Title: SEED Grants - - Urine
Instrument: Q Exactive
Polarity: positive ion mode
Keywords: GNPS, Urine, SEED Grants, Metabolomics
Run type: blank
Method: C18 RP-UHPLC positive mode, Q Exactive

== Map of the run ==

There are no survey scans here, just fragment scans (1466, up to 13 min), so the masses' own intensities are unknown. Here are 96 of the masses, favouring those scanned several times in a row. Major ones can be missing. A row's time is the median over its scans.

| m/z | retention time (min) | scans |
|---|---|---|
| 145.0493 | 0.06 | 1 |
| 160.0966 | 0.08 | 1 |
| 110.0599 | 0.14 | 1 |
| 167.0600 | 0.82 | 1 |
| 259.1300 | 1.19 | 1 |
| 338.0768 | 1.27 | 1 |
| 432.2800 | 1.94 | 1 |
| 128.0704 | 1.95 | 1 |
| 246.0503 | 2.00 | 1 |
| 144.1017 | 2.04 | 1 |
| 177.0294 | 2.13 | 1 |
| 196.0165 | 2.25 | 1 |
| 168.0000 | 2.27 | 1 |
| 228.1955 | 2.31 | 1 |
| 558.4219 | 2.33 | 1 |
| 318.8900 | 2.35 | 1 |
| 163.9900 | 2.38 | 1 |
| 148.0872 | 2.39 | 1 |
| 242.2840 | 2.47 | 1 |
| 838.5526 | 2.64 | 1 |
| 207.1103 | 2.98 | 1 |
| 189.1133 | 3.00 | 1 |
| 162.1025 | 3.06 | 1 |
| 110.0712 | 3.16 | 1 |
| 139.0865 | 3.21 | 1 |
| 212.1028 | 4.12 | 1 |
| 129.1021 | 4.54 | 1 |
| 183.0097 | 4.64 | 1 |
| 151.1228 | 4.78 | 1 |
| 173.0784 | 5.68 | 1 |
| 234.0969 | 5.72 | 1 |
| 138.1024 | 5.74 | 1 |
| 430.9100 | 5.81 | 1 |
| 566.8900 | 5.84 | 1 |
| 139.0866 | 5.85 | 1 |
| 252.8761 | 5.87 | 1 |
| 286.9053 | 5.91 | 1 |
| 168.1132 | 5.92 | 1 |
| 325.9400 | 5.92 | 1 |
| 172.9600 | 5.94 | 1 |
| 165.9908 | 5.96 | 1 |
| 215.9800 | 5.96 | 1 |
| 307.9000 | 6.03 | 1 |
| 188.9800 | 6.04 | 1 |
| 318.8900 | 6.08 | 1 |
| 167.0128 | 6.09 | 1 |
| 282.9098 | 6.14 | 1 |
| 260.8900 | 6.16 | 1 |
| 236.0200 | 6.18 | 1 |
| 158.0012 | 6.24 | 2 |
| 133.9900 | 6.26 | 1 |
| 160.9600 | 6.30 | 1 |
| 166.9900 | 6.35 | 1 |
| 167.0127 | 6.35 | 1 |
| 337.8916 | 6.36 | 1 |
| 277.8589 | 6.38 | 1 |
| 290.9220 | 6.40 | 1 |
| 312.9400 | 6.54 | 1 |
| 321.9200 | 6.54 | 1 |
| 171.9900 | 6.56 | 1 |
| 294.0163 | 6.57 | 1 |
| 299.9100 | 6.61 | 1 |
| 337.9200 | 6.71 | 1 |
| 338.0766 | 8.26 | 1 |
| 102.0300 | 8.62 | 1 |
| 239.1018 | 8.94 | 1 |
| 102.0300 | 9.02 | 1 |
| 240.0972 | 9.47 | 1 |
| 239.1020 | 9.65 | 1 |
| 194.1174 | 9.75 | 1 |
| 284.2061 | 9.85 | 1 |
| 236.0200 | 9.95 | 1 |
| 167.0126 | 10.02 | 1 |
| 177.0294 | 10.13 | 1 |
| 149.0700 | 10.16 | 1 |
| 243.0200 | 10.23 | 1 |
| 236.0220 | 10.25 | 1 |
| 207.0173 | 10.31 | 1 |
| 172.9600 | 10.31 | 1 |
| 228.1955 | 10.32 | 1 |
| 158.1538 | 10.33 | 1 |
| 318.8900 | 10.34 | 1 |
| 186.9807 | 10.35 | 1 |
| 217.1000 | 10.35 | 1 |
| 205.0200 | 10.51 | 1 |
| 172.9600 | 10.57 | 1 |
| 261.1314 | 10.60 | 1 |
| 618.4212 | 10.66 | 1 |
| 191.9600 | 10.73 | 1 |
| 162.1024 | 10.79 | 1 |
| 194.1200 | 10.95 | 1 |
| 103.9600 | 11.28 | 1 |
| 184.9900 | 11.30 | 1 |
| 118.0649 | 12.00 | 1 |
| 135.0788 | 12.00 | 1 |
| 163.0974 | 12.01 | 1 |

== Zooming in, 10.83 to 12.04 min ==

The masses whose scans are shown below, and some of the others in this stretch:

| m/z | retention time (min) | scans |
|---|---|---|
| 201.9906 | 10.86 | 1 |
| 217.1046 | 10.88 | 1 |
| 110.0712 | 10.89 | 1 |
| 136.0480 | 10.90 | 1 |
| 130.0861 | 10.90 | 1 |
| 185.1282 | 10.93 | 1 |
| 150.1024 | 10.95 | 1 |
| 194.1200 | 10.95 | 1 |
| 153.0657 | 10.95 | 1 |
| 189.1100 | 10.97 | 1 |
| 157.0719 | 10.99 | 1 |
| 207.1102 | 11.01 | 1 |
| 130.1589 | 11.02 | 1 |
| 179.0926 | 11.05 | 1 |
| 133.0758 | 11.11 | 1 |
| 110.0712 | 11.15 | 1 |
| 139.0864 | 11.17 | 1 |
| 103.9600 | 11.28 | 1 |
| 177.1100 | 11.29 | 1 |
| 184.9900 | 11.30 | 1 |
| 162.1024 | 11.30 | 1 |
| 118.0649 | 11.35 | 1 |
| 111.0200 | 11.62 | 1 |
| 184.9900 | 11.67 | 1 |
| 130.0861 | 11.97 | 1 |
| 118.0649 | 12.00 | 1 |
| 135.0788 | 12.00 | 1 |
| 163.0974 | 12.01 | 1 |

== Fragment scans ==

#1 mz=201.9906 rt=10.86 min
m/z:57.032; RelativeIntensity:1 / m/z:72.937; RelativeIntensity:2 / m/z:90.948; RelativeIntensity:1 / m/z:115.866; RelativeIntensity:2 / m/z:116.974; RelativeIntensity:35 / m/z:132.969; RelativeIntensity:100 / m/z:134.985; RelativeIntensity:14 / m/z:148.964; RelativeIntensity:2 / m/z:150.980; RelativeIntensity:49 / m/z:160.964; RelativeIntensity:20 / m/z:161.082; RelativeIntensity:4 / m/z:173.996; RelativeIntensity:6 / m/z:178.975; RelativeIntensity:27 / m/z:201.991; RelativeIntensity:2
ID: Likely inorganic or metal-containing ion. Estimated probability 0.80.

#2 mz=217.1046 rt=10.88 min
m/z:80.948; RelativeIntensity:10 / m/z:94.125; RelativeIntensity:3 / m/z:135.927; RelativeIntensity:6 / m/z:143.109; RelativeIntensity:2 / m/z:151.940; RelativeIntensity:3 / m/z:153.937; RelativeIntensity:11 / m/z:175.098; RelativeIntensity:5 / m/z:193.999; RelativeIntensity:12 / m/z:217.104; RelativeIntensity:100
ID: Likely inorganic or metal-containing ion. A better scan would help confirm this. Estimated probability 0.78.

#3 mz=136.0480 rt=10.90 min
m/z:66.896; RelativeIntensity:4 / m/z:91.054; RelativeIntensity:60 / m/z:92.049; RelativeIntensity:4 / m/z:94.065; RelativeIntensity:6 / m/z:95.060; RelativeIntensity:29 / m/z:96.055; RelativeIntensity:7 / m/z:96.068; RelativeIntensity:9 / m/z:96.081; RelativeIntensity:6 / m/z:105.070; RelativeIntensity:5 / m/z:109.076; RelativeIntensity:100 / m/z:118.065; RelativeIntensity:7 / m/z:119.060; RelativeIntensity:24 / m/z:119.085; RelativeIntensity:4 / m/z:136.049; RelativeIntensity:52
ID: By mass alone: 96.055 C4H6N3+.

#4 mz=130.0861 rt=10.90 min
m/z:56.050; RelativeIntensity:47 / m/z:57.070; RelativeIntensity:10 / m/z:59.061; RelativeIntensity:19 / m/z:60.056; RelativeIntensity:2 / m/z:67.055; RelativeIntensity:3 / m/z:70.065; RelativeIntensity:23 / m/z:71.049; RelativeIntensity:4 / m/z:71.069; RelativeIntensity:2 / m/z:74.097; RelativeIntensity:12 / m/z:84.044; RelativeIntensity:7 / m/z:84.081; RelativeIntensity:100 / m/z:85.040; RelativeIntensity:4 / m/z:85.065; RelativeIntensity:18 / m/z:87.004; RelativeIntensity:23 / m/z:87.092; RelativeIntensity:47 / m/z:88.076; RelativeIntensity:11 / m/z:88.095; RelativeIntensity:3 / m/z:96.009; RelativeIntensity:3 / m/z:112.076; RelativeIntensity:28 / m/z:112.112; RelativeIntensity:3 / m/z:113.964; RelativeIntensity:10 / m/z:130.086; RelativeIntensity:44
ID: Likely formula C6H11NO2 ([M+H]+, ion C6H12NO2+). Estimated probability 0.85.
Peak formulas, by exact mass: 56.050 C3H6N+ (loss of C3H6O2); 57.070 C4H9+ (loss of C2H3NO2); 70.065 C4H8N+ (loss of C2H4O2); 74.097 C4H12N+ (loss of C2O2); 84.044 C4H6NO+ (loss of C2H6O); 84.081 C5H10N+ (loss of CH2O2); 85.065 C5H9O+ (loss of CH3NO); 88.076 C4H10NO+ (loss of C2H2O); 112.076 C6H10NO+ (loss of H2O); 130.086 C6H12NO2+ (precursor)

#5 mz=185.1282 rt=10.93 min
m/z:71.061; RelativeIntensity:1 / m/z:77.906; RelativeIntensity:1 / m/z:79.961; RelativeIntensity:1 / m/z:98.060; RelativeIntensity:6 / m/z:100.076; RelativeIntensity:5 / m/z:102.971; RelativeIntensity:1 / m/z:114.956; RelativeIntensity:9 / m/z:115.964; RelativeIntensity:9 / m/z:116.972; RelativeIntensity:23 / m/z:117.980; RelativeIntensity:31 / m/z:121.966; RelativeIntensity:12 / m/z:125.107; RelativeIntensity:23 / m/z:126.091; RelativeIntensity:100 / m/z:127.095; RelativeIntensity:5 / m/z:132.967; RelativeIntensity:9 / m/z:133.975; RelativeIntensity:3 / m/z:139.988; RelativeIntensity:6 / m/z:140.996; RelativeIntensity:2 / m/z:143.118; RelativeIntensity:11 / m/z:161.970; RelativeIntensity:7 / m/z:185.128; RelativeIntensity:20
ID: Tentatively N-[3-(2-oxopyrrolidin-1-yl)propyl]acetamide, CC(=O)NCCCN1CCCC1=O or a related isomer (C9H16N2O2, [M+H]+). Estimated probability 0.52. Class: Pyrrolidines.
Peak formulas, by exact mass: 98.060 C5H8NO+ (loss of C4H9NO); 100.076 C5H10NO+ (loss of C4H7NO); 125.107 C7H13N2+ (loss of C2H4O2); 126.091 C7H12NO+ (loss of C2H5NO); 143.118 C7H15N2O+ (loss of C2H2O); 185.128 C9H17N2O2+ (precursor)
Possible structures for C9H16N2O2 [M+H]+ (probability): N-[3-(2-oxopyrrolidin-1-yl)propyl]acetamide, CC(=O)NCCCN1CCCC1=O 40%; other 60%

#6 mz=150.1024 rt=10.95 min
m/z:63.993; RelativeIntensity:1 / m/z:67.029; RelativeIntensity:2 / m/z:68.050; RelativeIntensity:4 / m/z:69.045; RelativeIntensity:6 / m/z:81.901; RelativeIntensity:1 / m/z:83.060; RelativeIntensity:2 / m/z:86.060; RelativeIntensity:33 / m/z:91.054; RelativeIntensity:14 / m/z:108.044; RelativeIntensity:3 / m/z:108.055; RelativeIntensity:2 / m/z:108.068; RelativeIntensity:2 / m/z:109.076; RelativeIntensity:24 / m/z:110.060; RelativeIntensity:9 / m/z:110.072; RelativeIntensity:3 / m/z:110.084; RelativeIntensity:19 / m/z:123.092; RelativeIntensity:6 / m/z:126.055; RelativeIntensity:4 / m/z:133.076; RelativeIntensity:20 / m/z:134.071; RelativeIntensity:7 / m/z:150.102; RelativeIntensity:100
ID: Ion formula C8H12N3+; adduct and structure open. Estimated probability 0.99.
Peak formulas, by exact mass: 67.029 C3H3N2+ (loss of C5H9N); 68.050 C4H6N+ (loss of C4H6N2); 69.045 C3H5N2+ (loss of C5H7N); 83.060 C4H7N2+ (loss of C4H5N); 91.054 C7H7+ (loss of CH5N3); 108.055 C5H6N3+ (loss of C3H6); 109.076 C6H9N2+ (loss of C2H3N); 110.072 C5H8N3+ (loss of C3H4); 123.092 C7H11N2+ (loss of HCN); 133.076 C8H9N2+ (loss of NH3); 134.071 C7H8N3+ (loss of CH4); 150.102 C8H12N3+ (precursor)

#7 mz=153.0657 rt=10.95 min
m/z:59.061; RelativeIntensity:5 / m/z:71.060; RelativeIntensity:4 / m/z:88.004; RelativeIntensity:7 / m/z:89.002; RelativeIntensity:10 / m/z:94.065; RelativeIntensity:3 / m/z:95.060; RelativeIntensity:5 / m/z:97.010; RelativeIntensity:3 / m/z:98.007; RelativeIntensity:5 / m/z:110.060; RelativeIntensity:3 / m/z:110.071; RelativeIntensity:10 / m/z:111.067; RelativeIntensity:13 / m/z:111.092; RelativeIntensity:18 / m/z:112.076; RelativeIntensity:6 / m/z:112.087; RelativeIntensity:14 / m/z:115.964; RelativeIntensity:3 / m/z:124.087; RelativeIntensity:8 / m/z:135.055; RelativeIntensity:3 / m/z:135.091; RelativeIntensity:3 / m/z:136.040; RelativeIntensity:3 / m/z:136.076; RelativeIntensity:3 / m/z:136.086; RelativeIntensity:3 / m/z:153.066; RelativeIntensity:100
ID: Tentative composition C7H9N2O2+.

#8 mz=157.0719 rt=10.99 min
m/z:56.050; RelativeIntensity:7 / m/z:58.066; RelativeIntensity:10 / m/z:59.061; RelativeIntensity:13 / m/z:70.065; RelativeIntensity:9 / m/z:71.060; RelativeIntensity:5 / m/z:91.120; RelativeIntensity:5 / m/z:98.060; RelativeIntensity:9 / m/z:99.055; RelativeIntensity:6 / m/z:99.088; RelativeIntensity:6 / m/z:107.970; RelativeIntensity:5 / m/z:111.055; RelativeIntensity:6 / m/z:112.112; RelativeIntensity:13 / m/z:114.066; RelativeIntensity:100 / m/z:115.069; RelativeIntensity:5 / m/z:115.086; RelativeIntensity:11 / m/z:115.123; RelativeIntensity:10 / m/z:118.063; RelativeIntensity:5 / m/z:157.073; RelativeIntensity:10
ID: Likely formula C5H8N4O2 ([M+H]+, ion C5H9N4O2+). Estimated probability 0.88.
Peak formulas, by exact mass: 56.050 C3H6N+; 58.066 C3H8N+ (loss of C2HN3O2); 59.061 C2H7N2+ (loss of C3H2N2O2); 70.065 C4H8N+ (loss of CHN3O2); 71.060 C3H7N2+ (loss of C2H2N2O2); 99.055 C4H7N2O+ (loss of CH2N2O); 114.066 C4H8N3O+ (loss of HNCO); 157.073 C5H9N4O2+ (precursor)

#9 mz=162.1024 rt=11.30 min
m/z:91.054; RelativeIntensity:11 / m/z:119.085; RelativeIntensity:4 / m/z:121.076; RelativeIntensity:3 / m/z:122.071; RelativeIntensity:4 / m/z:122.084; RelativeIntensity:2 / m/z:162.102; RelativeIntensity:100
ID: Ion formula C9H12N3+; adduct and structure open. Estimated probability 0.98.
Peak formulas, by exact mass: 91.054 C7H7+ (loss of C2H5N3); 121.076 C7H9N2+ (loss of C2H3N); 122.071 C6H8N3+ (loss of C3H4); 122.084 C7H10N2+•; 162.102 C9H12N3+ (precursor)

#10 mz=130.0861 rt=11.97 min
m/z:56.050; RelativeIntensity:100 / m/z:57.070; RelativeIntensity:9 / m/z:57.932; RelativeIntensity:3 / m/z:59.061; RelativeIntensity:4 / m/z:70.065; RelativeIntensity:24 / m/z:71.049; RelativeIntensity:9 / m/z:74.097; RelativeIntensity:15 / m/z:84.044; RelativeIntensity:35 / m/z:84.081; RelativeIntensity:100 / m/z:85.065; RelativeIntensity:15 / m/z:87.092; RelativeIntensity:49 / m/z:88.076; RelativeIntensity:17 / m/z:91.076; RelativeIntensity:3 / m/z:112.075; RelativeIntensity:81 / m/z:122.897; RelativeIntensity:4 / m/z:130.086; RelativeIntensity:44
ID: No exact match. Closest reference: 5-propyloxolan-2-one, CCCC1CCC(=O)O1 ([M+H]+ 129.0910), shifted by +0.9952 (+N -CH). (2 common, 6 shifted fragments) Likely C6H11NO2, observed as [M+H]+. The formula is firmer than the structure.
Peak formulas, by exact mass: 56.050 C3H6N+ (loss of C3H6O2); 70.065 C4H8N+ (loss of C2H4O2); 71.049 C4H7O+ (loss of C2H5NO); 84.044 C4H6NO+ (loss of C2H6O); 84.081 C5H10N+ (loss of CH2O2); 88.076 C4H10NO+ (loss of C2H2O); 112.075 C6H10NO+ (loss of H2O); 130.086 C6H12NO2+ (precursor)

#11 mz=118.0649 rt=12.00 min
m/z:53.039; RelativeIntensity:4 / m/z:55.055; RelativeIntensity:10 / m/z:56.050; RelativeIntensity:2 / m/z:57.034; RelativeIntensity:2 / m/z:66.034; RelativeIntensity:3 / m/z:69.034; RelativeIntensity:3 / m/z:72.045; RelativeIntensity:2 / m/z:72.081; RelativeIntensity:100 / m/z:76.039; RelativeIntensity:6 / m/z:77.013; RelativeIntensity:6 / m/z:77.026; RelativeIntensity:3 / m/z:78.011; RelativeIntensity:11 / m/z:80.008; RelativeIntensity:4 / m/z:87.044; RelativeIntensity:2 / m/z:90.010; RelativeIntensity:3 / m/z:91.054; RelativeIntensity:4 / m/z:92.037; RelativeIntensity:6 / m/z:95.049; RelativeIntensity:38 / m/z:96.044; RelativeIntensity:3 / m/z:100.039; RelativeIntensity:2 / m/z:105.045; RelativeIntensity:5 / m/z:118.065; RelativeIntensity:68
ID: Tentative composition C8H8N+. Some main peaks are unassigned, so the spectrum may be mixed.

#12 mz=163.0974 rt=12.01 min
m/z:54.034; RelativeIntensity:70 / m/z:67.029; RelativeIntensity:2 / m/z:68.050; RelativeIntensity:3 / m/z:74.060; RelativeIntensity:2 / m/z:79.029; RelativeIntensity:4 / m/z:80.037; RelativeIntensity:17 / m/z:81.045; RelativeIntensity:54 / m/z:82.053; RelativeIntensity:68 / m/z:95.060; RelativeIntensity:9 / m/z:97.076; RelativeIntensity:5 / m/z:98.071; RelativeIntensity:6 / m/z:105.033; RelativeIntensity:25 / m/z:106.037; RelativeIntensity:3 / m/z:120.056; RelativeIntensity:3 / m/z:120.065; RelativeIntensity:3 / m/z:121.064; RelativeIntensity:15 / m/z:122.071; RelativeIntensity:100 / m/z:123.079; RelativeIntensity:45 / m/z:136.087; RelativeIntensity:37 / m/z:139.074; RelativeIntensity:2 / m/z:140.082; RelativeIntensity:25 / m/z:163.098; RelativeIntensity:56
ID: Ion formula C8H11N4+; adduct and structure open. Estimated probability 1.00.
Peak formulas, by exact mass: 54.034 C3H4N+; 80.037 C4H4N2+•; 81.045 C4H5N2+ (loss of C4H6N2); 95.060 C5H7N2+ (loss of C3H4N2); 97.076 C5H9N2+ (loss of C3H2N2); 98.071 C4H8N3+ (loss of C4H3N); 121.064 C6H7N3+•; 122.071 C6H8N3+ (loss of C2H3N); 123.079 C6H9N3+•; 136.087 C7H10N3+ (loss of HCN); 163.098 C8H11N4+ (precursor)

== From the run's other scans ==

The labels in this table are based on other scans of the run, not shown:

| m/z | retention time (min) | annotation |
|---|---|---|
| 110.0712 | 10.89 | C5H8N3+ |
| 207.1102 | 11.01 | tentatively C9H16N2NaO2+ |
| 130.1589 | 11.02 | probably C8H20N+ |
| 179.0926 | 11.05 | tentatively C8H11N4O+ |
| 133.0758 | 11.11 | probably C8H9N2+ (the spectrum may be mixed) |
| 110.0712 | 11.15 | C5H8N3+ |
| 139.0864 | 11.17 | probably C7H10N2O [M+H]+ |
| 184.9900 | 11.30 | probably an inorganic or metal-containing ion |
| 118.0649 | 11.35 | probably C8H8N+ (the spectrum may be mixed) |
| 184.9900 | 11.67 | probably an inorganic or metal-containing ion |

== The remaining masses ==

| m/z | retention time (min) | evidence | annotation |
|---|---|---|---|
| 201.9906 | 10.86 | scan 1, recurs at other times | probably an inorganic or metal-containing ion (perhaps background, or a peak's tail) |
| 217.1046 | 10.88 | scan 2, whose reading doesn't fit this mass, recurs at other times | unassigned (perhaps background, or a peak's tail) |
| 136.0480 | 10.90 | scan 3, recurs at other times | unassigned (perhaps background, or a peak's tail) |
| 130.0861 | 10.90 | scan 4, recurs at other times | probably C6H11NO2 [M+H]+ (perhaps background, or a peak's tail) |
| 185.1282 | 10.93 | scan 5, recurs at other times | tentatively N-[3-(2-oxopyrrolidin-1-yl)propyl]acetamide or an isomer, C9H16N2O2 [M+H]+ (perhaps background, or a peak's tail) |
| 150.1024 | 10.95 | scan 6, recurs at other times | C8H12N3+ (perhaps background, or a peak's tail) |
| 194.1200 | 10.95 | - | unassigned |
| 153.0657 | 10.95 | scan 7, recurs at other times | tentatively C7H9N2O2+ (perhaps background, or a peak's tail) |
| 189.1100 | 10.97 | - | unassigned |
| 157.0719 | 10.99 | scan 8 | probably C5H8N4O2 [M+H]+ |
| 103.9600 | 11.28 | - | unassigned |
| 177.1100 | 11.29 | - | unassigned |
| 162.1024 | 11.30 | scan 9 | C9H12N3+ |
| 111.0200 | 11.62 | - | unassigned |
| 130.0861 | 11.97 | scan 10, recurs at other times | probably C6H11NO2 [M+H]+ (perhaps background, or a peak's tail) |
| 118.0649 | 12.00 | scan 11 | tentatively C8H8N+ (the spectrum may be mixed) |
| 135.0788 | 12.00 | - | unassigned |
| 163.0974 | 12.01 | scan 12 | C8H11N4+ |